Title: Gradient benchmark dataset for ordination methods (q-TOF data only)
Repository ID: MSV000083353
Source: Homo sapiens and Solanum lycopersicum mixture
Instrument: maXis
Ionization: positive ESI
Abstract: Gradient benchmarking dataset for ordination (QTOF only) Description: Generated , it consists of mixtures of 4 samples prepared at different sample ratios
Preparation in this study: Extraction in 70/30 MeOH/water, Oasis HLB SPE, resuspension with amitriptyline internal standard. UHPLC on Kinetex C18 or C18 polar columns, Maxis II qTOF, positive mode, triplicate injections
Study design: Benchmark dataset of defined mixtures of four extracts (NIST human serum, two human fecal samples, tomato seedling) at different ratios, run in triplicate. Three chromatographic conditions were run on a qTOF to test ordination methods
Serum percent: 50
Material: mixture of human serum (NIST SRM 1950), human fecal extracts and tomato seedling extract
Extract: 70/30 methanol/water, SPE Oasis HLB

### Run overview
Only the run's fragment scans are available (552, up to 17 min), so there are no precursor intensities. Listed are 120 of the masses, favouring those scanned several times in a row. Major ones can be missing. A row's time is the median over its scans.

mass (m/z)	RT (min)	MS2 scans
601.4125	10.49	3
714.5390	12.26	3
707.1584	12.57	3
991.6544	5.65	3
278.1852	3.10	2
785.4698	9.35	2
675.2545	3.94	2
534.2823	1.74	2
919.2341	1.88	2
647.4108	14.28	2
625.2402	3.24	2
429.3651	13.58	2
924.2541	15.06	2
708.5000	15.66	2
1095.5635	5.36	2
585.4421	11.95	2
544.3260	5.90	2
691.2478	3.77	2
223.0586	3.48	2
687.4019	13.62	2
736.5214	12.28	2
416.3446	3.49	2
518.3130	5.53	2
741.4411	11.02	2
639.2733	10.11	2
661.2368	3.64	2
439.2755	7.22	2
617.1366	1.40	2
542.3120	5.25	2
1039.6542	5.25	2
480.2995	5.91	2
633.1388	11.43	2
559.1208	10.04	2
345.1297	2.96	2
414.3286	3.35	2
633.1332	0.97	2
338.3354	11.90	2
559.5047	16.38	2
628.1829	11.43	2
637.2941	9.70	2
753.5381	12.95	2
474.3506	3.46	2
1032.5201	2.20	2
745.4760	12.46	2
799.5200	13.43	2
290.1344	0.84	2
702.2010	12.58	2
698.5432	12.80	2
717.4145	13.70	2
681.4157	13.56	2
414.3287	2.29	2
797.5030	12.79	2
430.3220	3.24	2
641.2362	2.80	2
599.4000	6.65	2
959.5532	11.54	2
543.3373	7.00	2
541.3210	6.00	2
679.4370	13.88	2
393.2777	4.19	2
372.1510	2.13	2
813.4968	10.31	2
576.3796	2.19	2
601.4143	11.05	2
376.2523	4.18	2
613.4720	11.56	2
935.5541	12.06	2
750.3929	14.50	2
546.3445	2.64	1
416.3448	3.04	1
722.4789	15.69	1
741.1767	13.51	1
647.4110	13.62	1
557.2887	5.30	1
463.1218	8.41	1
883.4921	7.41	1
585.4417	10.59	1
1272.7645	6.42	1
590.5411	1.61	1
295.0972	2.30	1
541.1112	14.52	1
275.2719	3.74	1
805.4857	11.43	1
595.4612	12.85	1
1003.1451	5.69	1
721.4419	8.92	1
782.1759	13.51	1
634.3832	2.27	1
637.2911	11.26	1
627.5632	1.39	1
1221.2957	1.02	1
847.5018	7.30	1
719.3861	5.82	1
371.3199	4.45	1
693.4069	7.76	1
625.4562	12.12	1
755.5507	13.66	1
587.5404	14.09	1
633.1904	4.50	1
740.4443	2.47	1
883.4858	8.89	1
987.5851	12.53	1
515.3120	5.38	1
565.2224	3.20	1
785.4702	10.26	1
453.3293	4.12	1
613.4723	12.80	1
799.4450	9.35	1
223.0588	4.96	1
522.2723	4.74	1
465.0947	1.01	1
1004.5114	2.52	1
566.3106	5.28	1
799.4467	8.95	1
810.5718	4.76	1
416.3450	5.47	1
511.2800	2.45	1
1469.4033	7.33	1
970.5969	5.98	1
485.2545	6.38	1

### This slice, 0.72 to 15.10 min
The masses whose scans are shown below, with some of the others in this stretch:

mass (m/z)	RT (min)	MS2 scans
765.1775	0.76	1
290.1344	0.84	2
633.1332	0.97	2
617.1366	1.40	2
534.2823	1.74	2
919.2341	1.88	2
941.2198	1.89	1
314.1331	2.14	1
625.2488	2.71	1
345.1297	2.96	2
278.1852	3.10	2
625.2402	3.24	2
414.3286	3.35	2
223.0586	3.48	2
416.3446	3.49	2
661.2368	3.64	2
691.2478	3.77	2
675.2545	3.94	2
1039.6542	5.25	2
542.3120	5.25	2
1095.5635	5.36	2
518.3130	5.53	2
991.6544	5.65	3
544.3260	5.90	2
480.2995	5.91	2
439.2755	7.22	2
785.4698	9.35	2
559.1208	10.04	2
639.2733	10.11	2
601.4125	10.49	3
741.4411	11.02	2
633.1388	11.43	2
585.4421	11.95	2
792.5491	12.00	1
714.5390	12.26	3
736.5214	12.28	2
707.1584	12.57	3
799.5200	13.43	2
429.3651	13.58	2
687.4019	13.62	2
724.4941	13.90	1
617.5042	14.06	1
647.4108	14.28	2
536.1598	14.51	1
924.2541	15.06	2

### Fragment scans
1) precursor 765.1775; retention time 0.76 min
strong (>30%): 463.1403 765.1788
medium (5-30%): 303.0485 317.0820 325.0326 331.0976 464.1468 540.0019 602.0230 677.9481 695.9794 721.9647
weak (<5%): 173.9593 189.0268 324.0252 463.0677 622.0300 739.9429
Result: Ion formula probably C32H38NaO20+. A better scan would help confirm this.
Chance of each structure for C32H38O20 [M+Na]+: Helicianeoide B, CC1OC(Oc2c(-c3ccc(O)c(O)c3)oc3cc(O)cc(O)c3c2=O)C(OC2OC(COC3OCC(O)C(O)C3O)C(O)C(O)C2O)C(O)C1O 11% | CC1OC(OCC2OC(Oc3c(-c4ccc(O)c(O)c4)oc4cc(O)cc(O)c4c3=O)C(OC3OCC(O)(CO)C3O)C(O)C2O)C(O)C(O)C1O 8% | quercetin 3-(2G-xylosylrutinoside), CC1OC(OCC2OC(Oc3c(-c4ccc(O)c(O)c4)oc4cc(O)cc(O)c4c3=O)C(OC3OCC(O)C(O)C3O)C(O)C2O)C(O)C(O)C1O 4% | CC1OC(OCC2OC(Oc3c(-c4ccc(O)c(O)c4)oc4cc(O)cc(O)c4c3=O)C(O)C(OC3OCC(O)C(O)C3O)C2O)C(O)C(O)C1O 3% | camellianoside, CC1OC(OCC2OC(Oc3c(-c4ccc(O)c(O)c4)oc4cc(O)cc(O)c4c3=O)C(O)C(O)C2O)C(O)C(OC2OCC(O)C(O)C2O)C1O 3% | something else 71%

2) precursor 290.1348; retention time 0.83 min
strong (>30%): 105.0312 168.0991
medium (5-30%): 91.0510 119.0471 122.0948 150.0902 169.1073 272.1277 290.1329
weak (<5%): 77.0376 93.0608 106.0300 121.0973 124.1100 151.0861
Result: [M+H]+ of C16H19NO4, probably Benzoylecgonine, CN1C2CCC1C(C(=O)O)C(OC(=O)c1ccccc1)C2. Much of the strong signal is not assigned to this ion.

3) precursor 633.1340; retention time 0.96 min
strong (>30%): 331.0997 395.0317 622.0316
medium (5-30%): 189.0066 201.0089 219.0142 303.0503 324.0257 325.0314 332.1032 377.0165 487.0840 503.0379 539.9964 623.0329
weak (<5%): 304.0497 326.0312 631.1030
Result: Likely RUTIN, CC1OC(OCC2OC(Oc3c(-c4ccc(O)c(O)c4)oc4cc(O)cc(O)c4c3=O)C(O)C(O)C2O)C(O)C(O)C1O or a close isomer (C27H30O16, [M+Na]+).
Annotated peaks: m/z 219.0142 C7H7O8+ | m/z 487.0840 C21H20NaO12+ | m/z 503.0379 C20H16NaO14+

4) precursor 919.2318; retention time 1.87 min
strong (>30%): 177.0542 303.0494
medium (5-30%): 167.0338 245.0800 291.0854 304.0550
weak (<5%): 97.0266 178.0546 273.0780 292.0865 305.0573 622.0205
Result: Ion formula probably C45H43O21+.
Annotated peaks: m/z 167.0338 C8H7O4+ | m/z 177.0542 C10H9O3+ | m/z 245.0800 C14H13O4+ | m/z 273.0780 C15H13O5+ | m/z 291.0854 C15H15O6+ | m/z 303.0494 C15H11O7+

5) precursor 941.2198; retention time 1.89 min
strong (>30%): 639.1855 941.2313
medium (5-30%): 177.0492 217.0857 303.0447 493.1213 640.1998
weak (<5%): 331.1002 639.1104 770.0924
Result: [M+Na]+ of C42H46O23; a weak lead is CC1OC(OCC2OC(Oc3c(-c4ccc(O)c(O)c4)oc4cc(O)cc(O)c4c3=O)C(OC3OC(COC(=O)C=Cc4ccc(O)cc4)C(O)C(O)C3O)C(O)C2O)C(O)C(O)C1O or something close to it.

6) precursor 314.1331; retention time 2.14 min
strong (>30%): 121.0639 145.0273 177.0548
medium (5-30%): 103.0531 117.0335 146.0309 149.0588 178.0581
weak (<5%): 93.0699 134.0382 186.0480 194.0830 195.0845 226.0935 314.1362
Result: Ion formula probably C17H20N3OS+. This ion alone may not settle the call.
Annotated peaks: m/z 93.0699 C7H9+ | m/z 103.0531 C8H7+ | m/z 117.0335 C8H5O+ | m/z 121.0639 C8H9O+

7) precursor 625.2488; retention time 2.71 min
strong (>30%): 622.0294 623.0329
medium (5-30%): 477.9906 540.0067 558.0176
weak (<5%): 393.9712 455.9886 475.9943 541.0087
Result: Ion formula probably C36H37N2O8+. A better scan would help confirm this. Much of the strong signal is not assigned to this ion.

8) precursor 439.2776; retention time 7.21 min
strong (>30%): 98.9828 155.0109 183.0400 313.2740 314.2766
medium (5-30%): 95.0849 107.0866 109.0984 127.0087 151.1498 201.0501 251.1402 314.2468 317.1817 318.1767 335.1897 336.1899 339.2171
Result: Ion formula probably C21H44O7P+. This ion alone may not settle the call.
Annotated peaks: m/z 95.0849 C7H11+ | m/z 98.9828 H4O4P+ | m/z 107.0866 C8H11+ | m/z 151.1498 C11H19+ | m/z 183.0400 C5H12O5P+ | m/z 201.0501 C5H14O6P+ | m/z 251.1402 C11H24O4P+ | m/z 313.2740 C19H37O3+

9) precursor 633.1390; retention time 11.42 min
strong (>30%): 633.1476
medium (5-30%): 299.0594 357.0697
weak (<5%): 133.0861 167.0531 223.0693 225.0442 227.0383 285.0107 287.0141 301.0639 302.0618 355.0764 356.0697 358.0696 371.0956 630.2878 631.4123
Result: Likely formula C27H30O16 ([M+Na]+, ion C27H30NaO16+). This ion alone may not settle the call.
Annotated peaks: m/z 133.0861 C6H13O3+ | m/z 167.0531 C5H11O6+ | m/z 227.0383 C6H11O9+ | m/z 285.0107 C7H9O12+ | m/z 287.0141 C12H8NaO7+ | m/z 355.0764 C17H16NaO7+ | m/z 633.1476 C27H30NaO16+ (precursor)

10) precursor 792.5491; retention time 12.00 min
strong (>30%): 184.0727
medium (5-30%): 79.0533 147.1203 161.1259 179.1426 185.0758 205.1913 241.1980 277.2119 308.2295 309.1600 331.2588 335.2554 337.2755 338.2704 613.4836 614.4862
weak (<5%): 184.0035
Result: Likely formula C45H78NO8P ([M+H]+, ion C45H79NO8P+).
Annotated peaks: m/z 79.0533 C6H7+ | m/z 179.1426 C12H19O+ | m/z 184.0727 C5H15NO4P+ | m/z 335.2554 C21H35O3+ | m/z 337.2755 C21H37O3+ | m/z 338.2704 C20H36NO3+

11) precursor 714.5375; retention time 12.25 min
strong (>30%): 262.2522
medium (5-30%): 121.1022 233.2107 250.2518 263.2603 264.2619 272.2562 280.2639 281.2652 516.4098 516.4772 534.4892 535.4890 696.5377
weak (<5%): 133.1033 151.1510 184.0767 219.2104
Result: Ion formula probably C36H76NO12+. This spectrum alone may not be enough to confirm it.
Annotated peaks: m/z 121.1022 C9H13+ | m/z 184.0767 C12H10NO+ | m/z 219.2104 C16H27+ | m/z 233.2107 C13H29O3+ | m/z 250.2518 C17H32N+ | m/z 262.2522 C18H32N+ | m/z 272.2562 C16H34NO2+ | m/z 280.2639 C18H34NO+ | m/z 516.4772 C34H62NO2+ | m/z 534.4892 C34H64NO3+

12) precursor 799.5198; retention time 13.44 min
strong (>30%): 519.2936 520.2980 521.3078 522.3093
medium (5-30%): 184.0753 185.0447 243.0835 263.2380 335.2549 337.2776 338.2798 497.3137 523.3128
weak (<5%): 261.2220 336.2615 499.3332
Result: Ion formula probably C45H77NaO8P+. This ion alone may not settle the call.

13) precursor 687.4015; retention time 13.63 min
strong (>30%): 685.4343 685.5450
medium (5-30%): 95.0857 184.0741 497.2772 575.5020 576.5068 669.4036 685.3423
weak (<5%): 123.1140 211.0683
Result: Ion formula probably C44H56NaO5+. This ion alone may not settle the call.

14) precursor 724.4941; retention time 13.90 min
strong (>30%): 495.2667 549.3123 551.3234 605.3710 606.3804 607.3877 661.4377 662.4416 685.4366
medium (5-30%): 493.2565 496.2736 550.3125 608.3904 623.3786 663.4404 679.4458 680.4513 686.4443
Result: Ion formula probably C42H71KNO6+. This ion alone may not settle the call. Much of the strong signal is not assigned to this ion.

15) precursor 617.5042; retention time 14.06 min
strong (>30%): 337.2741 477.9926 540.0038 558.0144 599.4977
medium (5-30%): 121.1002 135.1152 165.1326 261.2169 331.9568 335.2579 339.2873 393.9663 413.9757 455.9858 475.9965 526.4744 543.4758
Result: Ion formula probably C39H67O5+. The selected precursor is its M+2 isotope peak.

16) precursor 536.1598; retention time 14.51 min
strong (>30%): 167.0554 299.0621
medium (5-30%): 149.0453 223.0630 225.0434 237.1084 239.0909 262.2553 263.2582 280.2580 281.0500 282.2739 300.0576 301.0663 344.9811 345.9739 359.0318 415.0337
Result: Likely siloxane background ion. A better scan would help confirm this.

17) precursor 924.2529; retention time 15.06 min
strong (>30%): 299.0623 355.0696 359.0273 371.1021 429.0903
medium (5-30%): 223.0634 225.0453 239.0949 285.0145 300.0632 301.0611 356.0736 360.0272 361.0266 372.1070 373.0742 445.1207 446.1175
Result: Likely siloxane background ion.

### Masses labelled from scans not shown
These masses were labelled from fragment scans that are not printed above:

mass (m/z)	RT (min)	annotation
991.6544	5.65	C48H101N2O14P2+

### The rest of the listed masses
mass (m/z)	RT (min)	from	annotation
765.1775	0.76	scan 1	tentatively C32H38NaO20+
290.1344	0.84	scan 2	likely Benzoylecgonine, C16H19NO4 [M+H]+ (the spectrum may be mixed)
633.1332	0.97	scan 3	likely RUTIN or an isomer, C27H30O16 [M+Na]+
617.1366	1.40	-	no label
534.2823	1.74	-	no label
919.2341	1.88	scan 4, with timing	tentatively C45H43O21+, though it may just be [M+H]+ of the molecule that gives 941.2198 (C42H46O23)
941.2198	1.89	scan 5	tentatively CC1OC(OCC2OC(Oc3c(-c4ccc(O)c(O)c4)oc4cc(O)cc(O)c4c3=O)C(OC3OC(COC(=O)C=Cc4ccc(O)cc4)C(O)C(O)C3O)C(O)C2O)C(O)C(O)C1O or an isomer, C42H46O23 [M+Na]+
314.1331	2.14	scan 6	tentatively C17H20N3OS+
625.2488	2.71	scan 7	tentatively C36H37N2O8+ (the spectrum may be mixed)
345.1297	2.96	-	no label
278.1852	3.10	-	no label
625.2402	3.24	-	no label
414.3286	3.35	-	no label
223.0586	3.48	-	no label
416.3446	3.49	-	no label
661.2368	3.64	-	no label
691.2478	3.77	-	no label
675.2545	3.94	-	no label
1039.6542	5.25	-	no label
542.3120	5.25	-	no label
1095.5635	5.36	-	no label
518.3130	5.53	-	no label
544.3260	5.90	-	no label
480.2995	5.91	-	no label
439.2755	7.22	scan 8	tentatively C21H44O7P+
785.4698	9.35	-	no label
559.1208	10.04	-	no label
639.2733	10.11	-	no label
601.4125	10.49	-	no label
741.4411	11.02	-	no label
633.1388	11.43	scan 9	probably C27H30O16 [M+Na]+
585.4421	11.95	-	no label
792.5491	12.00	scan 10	probably C45H78NO8P [M+H]+
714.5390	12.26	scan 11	tentatively C36H76NO12+
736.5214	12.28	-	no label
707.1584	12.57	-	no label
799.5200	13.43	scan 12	tentatively C45H77NaO8P+
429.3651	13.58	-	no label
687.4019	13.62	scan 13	tentatively C44H56NaO5+
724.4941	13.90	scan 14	tentatively C42H71KNO6+ (the spectrum may be mixed)
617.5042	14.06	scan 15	perhaps an isotope peak of C39H67O5+
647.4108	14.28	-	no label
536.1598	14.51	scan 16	probably a siloxane background ion
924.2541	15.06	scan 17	probably a siloxane background ion